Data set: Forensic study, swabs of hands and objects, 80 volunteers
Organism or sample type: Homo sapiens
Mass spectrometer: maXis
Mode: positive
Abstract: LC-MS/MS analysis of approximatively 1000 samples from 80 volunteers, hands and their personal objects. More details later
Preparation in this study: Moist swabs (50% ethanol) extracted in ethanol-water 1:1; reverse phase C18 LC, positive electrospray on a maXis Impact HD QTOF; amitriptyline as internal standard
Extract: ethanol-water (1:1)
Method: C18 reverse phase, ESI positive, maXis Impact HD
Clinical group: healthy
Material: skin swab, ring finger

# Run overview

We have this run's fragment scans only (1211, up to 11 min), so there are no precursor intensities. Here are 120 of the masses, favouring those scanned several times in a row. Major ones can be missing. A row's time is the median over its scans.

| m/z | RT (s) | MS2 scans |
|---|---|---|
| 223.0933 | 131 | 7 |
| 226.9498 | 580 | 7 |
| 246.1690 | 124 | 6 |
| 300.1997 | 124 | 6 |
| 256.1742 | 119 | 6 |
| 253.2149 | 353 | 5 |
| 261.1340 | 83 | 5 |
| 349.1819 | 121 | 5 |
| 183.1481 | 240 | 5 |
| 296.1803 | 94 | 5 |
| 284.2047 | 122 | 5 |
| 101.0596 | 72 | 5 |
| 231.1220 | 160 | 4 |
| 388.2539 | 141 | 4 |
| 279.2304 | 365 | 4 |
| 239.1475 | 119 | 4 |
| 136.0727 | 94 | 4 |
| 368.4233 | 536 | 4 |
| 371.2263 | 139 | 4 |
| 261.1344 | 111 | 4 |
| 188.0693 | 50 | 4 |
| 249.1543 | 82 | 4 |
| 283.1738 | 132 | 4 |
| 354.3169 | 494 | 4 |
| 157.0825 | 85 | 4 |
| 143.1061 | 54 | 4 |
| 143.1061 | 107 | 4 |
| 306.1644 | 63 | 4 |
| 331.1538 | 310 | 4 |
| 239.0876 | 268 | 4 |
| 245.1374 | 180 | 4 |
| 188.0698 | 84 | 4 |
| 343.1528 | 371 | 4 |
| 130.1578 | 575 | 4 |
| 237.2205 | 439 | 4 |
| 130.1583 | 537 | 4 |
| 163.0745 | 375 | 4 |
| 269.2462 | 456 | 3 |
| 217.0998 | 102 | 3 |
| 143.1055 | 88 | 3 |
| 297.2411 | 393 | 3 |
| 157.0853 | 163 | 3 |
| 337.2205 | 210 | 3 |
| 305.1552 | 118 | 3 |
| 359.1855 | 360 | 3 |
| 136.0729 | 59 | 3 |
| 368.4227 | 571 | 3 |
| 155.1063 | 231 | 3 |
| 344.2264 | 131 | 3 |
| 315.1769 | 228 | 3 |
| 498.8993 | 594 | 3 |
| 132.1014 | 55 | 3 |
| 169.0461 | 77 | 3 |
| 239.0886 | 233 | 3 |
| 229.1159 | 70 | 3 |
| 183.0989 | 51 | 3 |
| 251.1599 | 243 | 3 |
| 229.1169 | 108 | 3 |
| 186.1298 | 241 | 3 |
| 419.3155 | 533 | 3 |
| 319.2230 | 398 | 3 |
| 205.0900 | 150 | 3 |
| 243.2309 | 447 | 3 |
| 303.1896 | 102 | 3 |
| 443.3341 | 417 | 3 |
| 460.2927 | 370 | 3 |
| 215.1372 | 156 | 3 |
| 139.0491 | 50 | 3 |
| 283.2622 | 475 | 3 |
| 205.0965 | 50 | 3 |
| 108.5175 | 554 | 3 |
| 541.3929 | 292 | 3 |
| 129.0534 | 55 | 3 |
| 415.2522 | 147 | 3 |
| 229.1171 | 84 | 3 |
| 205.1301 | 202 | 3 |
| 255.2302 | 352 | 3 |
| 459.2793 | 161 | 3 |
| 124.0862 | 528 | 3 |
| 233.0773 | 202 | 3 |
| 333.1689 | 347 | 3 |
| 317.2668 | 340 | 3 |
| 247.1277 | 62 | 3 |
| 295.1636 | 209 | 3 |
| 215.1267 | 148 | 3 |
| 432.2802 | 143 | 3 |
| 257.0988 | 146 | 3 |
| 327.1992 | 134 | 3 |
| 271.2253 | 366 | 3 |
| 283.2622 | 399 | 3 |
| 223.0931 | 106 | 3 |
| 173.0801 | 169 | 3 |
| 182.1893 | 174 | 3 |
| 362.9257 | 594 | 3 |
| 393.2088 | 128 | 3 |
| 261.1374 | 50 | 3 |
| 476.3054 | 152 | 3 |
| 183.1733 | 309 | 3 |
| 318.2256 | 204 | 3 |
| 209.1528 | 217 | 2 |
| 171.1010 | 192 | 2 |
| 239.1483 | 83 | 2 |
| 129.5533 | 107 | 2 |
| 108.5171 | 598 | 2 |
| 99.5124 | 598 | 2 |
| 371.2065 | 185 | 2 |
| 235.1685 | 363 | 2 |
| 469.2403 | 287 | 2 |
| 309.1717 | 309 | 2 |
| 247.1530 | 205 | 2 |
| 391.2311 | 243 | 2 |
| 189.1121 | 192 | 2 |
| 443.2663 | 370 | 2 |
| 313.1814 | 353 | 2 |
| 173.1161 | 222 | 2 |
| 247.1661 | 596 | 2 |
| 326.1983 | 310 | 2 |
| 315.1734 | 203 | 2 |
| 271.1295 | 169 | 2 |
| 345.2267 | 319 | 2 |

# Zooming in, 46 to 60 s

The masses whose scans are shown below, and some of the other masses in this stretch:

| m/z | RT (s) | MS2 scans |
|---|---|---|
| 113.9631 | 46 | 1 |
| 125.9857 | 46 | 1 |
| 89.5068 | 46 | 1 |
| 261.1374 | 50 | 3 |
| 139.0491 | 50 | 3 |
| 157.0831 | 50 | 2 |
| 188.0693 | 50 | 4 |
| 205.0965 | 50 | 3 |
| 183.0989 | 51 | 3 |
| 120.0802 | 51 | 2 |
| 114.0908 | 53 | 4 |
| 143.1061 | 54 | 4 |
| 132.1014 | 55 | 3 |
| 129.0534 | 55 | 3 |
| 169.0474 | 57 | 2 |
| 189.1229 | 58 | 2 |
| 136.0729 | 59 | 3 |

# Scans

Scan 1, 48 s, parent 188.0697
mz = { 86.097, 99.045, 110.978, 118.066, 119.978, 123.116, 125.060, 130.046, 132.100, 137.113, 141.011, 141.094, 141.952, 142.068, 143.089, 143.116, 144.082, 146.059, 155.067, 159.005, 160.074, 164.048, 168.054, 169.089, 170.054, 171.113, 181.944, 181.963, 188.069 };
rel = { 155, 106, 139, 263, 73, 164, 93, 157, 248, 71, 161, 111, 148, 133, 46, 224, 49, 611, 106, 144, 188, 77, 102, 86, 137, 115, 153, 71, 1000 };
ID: Ion formula C11H10NO2+; adduct and structure open.

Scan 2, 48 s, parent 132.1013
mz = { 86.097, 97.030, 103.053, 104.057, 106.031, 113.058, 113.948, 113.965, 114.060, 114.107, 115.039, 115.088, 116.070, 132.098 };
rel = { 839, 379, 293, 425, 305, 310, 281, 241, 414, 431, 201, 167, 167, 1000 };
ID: Fragments with one fitting formula: 116.070 C5H10NO2+, 86.097 C5H12N+. Often a marker: 86.097 (leucine or isoleucine immonium); isomers are possible. No confident formula. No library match.

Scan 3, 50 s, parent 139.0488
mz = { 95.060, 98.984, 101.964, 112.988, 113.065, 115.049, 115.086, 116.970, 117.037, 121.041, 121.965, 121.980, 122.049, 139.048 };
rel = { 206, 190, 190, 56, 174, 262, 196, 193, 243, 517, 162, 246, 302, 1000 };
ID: Precursor loses CO2 to 95.060. Fragments with one fitting formula: 115.049 C4H7N2O2+, 95.060 C5H7N2+. No confident formula. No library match.

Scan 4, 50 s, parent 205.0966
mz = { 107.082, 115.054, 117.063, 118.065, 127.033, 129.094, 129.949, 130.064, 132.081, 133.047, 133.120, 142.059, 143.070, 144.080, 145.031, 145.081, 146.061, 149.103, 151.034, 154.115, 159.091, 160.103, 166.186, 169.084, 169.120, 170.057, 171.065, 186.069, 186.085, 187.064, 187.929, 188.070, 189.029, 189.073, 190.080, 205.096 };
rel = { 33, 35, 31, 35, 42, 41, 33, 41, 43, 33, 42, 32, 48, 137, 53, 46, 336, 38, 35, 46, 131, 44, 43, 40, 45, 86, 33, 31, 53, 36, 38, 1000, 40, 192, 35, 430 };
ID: Likely Tryptophan, NC(Cc1c[nH]c2ccccc12)C(=O)O (C11H12N2O2, [M+H]+). (p = 0.87). Likely class: Indoles and derivatives. This scan alone may not settle the call.
Peak formulas, by exact mass:
  130.064: C9H8N+ indolylmethyl (quinolinium)
  132.081: C9H10N+ (*Cc1c[nH]c2ccccc12)
  144.080: C10H10N+ (CH3NO2 lost)
  146.061: C9H8NO+ (C2H5NO lost)
  159.091: C10H11N2+ tryptophan immonium
  188.070: C11H10NO2+ (NH3 lost)
  205.096: precursor
Possible structures for C11H12N2O2 [M+H]+ (probability):
  Tryptophan, NC(Cc1c[nH]c2ccccc12)C(=O)O: 87%
  something else: 13%

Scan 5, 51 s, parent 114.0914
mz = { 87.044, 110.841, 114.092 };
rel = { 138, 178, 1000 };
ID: Tentative composition C6H12NO+. This scan alone may not settle the call.

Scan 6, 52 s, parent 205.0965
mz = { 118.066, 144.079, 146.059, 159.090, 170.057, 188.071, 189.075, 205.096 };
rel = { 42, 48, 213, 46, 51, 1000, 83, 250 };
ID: Likely Tryptophan, NC(Cc1c[nH]c2ccccc12)C(=O)O (C11H12N2O2, [M+H]+). (p = 0.87). Likely class: Indoles and derivatives. This scan alone may not settle the call.
Peak formulas, by exact mass:
  118.066: C8H8N+ (*c1c[nH]c2ccccc12)
  146.059: C9H8NO+ (C2H5NO lost)
  159.090: C10H11N2+ tryptophan immonium
  188.071: C11H10NO2+ (NH3 lost)
  205.096: precursor
Possible structures for C11H12N2O2 [M+H]+ (probability):
  Tryptophan, NC(Cc1c[nH]c2ccccc12)C(=O)O: 87%
  something else: 13%

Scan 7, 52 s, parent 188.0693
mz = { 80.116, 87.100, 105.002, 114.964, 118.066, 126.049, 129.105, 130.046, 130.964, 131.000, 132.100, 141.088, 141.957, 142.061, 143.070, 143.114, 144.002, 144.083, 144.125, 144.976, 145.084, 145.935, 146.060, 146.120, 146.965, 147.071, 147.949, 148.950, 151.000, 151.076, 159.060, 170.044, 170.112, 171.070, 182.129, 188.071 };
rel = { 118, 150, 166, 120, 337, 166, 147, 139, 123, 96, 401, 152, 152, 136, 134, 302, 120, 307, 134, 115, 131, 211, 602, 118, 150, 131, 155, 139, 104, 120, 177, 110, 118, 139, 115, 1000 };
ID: Appears at about the same time as scan 4, and together they fit one molecule, C11H12N2O2, as [M+H]+ there and [M+H-NH3]+ here. The ion is then C11H10NO2+.

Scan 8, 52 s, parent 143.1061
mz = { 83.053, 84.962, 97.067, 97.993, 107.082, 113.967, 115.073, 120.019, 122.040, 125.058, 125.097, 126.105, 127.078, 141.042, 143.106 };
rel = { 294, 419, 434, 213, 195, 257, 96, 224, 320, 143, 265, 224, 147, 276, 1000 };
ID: Ion C8H15O2+, likely [M+H]+ of C8H14O2; structure open. Some main peaks are unassigned, so the spectrum may be mixed.

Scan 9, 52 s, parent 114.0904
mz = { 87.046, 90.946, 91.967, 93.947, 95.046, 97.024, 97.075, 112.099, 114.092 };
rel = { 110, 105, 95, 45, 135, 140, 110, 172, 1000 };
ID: Ion formula C6H12NO+; adduct and structure open. This scan alone may not settle the call.

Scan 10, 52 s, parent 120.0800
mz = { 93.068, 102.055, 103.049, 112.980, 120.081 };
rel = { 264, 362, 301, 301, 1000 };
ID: Tentative composition C8H10N+.

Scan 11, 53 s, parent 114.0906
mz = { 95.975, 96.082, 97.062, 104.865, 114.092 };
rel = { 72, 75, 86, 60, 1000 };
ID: Ion formula C6H12NO+; adduct and structure open. This scan alone may not settle the call.

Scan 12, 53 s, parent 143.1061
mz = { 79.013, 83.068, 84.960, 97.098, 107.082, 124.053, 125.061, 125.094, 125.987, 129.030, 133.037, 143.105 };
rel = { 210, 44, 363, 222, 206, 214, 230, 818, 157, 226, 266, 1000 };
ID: Ion C8H15O2+, likely [M+H]+ of C8H14O2; structure open.

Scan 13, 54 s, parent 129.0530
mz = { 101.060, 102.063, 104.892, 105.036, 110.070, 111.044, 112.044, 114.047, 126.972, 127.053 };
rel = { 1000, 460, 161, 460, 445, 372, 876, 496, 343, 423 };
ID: Fragments with one fitting formula: 111.044 C6H7O2+. No confident formula. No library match.

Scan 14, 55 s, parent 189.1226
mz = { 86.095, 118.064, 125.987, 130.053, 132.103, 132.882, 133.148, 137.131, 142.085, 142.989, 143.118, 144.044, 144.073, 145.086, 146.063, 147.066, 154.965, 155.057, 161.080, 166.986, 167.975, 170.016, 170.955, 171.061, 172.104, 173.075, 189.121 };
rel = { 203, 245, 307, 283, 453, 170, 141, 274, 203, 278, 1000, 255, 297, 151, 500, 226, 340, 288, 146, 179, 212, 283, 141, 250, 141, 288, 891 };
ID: Ion C8H17N2O3+, likely [M+H]+ of C8H16N2O3; structure open.

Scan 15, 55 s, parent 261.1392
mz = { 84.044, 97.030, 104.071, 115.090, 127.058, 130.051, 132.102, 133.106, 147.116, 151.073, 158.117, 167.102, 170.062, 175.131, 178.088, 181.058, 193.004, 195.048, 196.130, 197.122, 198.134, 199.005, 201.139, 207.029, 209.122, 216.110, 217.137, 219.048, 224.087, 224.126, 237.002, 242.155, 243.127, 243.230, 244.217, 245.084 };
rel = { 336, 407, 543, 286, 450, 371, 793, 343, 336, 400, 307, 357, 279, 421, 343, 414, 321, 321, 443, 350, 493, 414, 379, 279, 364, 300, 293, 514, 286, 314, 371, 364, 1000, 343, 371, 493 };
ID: Fragments with one fitting formula: 147.116 C11H15+, 132.102 C6H14NO2+, 104.071 C4H10NO2+. No confident formula. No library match.

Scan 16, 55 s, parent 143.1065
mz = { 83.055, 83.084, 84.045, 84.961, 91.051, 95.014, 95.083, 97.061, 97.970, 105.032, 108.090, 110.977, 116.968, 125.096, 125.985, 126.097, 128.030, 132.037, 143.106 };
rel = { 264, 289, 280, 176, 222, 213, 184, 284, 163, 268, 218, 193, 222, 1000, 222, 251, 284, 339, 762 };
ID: Ion formula C8H15O2+; adduct and structure open. Some main peaks are unassigned, so the spectrum may be mixed.

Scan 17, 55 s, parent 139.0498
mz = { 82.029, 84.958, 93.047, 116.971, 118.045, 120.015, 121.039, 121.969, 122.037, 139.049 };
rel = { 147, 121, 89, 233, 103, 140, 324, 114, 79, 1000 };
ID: Ion C6H7N2O2+, likely [M+H]+ of C6H6N2O2; structure open.

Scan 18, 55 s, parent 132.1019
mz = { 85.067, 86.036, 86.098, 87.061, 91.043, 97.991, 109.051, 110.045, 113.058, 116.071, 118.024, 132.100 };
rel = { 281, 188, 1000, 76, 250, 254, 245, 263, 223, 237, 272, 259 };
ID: Ion C6H14NO2+, likely [M+H]+ of C6H13NO2; structure open.

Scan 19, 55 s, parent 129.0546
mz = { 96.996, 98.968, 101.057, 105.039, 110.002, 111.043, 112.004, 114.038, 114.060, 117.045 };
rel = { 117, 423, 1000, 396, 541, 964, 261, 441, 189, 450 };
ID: Ion C6H9O3+, likely [M+H]+ of C6H8O3; structure open.

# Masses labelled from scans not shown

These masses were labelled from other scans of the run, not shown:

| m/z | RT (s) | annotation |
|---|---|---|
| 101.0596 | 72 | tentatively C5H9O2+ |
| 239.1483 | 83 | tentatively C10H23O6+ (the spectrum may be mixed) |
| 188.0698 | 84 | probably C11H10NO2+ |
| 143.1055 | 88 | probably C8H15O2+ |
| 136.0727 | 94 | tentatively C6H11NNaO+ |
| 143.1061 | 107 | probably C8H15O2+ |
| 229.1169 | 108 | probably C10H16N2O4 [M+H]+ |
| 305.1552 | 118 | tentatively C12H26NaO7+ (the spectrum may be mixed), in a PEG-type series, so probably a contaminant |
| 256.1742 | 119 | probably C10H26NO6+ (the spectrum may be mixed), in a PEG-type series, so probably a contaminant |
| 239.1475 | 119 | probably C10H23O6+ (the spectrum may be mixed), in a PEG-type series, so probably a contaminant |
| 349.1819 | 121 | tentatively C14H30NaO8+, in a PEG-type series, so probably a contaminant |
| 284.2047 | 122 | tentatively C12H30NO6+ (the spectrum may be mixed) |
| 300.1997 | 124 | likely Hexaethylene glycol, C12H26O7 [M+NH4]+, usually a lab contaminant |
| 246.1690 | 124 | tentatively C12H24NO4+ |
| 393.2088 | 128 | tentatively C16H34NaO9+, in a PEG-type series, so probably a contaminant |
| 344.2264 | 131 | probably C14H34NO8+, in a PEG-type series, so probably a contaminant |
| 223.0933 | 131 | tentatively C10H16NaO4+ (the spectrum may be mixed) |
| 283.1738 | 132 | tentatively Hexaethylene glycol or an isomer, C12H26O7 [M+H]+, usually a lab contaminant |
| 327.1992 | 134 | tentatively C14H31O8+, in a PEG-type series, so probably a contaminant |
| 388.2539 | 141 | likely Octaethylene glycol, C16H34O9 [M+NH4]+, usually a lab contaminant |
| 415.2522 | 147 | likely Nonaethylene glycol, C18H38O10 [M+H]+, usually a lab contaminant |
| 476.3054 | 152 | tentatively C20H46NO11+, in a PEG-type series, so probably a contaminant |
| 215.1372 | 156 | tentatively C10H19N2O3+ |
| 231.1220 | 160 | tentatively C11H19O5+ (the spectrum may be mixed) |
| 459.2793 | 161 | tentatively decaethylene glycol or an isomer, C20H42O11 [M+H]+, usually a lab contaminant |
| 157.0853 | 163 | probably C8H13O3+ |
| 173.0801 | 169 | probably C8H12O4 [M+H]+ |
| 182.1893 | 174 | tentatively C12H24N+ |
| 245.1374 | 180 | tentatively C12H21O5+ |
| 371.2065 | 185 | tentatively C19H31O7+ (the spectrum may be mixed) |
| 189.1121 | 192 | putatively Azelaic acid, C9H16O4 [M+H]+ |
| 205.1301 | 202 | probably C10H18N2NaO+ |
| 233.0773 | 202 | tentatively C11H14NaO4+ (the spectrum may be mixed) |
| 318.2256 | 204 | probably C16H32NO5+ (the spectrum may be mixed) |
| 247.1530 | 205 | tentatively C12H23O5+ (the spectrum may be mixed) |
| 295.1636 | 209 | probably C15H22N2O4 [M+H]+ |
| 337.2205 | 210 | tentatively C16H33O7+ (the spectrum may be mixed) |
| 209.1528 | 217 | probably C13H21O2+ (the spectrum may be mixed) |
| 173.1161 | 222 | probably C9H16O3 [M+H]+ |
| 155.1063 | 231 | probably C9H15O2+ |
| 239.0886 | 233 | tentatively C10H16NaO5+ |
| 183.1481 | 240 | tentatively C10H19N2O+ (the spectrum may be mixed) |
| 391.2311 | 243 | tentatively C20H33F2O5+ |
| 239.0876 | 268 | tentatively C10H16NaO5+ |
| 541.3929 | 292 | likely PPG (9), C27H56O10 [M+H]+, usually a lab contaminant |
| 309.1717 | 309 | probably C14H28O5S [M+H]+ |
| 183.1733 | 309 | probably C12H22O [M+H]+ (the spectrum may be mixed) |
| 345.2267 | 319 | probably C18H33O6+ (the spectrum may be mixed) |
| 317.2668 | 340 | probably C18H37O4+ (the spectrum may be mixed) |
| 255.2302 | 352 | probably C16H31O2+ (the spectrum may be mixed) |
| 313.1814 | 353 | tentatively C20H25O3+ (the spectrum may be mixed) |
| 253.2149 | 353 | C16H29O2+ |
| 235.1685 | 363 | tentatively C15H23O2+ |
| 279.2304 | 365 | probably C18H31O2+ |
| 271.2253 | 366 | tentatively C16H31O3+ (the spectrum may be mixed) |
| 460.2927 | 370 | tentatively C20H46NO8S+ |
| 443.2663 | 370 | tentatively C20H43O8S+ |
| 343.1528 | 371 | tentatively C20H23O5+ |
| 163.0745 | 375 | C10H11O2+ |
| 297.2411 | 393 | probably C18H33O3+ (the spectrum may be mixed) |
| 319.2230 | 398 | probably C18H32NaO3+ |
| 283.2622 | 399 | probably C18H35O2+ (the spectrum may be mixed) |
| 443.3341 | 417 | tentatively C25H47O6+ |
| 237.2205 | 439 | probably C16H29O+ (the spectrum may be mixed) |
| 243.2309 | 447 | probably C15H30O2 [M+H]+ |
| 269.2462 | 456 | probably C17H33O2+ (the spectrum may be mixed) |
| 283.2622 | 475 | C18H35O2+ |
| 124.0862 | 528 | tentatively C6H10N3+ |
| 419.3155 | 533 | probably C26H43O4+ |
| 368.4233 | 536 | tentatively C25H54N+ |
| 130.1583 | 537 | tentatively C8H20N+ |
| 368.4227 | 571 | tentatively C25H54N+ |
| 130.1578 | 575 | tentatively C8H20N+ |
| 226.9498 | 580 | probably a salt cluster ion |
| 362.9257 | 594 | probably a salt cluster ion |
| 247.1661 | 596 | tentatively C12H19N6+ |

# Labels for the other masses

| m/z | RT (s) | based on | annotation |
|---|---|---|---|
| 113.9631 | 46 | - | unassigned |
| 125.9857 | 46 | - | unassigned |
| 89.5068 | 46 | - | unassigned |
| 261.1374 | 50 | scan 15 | unassigned |
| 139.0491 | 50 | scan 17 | probably C6H6N2O2 [M+H]+ |
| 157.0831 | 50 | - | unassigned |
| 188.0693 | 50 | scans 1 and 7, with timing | probably [M+H-NH3]+ of the molecule that gives 205.0965 (likely Tryptophan) |
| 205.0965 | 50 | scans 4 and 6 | likely Tryptophan, C11H12N2O2 [M+H]+ |
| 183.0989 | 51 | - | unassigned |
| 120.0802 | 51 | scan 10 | tentatively C8H10N+ |
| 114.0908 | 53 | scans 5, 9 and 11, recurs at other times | tentatively C6H12NO+ (perhaps background, or a peak's tail) |
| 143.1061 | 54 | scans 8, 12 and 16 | probably C8H14O2 [M+H]+ (the spectrum may be mixed) |
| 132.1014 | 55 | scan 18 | probably C6H13NO2 [M+H]+ |
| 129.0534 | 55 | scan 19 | probably C6H8O3 [M+H]+ |
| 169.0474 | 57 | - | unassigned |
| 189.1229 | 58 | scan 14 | probably C8H16N2O3 [M+H]+ |
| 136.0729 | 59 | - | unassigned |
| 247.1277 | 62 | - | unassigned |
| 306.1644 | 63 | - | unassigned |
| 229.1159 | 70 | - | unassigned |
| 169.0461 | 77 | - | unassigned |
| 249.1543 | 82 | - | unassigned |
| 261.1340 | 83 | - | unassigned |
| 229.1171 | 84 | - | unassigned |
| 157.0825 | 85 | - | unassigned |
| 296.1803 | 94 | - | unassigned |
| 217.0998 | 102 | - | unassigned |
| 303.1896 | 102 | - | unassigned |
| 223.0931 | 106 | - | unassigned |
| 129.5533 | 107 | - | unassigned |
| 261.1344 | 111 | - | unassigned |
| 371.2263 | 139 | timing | probably [M+H]+ of the molecule that gives 388.2539 (likely Octaethylene glycol), usually a lab contaminant |
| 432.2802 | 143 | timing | probably [M+NH4]+ of the molecule that gives 415.2522 (likely Nonaethylene glycol), usually a lab contaminant |
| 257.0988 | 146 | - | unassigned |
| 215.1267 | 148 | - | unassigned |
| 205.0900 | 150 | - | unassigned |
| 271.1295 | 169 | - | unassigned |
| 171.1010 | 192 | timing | probably [M+H-H2O]+ of the molecule that gives 189.1121 (putatively Azelaic acid) |
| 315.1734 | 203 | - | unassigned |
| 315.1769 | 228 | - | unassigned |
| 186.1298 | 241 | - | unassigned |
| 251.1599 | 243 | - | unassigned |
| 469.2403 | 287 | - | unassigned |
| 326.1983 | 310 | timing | probably [M+NH4]+ of the molecule that gives 309.1717 (C14H28O5S) |
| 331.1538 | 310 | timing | probably [M+Na]+ of the molecule that gives 309.1717 (C14H28O5S) |
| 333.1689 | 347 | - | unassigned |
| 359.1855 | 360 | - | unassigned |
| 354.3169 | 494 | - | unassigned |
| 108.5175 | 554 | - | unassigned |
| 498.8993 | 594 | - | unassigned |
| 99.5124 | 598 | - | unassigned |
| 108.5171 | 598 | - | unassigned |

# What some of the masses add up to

- At 50 s, 2 masses probably come from one molecule, likely Tryptophan (C11H12N2O2): 205.0965 [M+H]+ and 188.0693 [M+H-NH3]+.
- At 141 s, 2 masses probably come from one molecule, likely Octaethylene glycol (C16H34O9), usually a lab contaminant: 388.2539 [M+NH4]+ and 371.2263 [M+H]+.
- At 147 s, 2 masses probably come from one molecule, likely Nonaethylene glycol (C18H38O10), usually a lab contaminant: 415.2522 [M+H]+ and 432.2802 [M+NH4]+.
- At 192 s, 2 masses probably come from one molecule, putatively Azelaic acid (C9H16O4): 189.1121 [M+H]+ and 171.1010 [M+H-H2O]+.
- At 309 s, 3 masses probably come from one molecule, C14H28O5S: 309.1717 [M+H]+, 331.1538 [M+Na]+ and 326.1983 [M+NH4]+.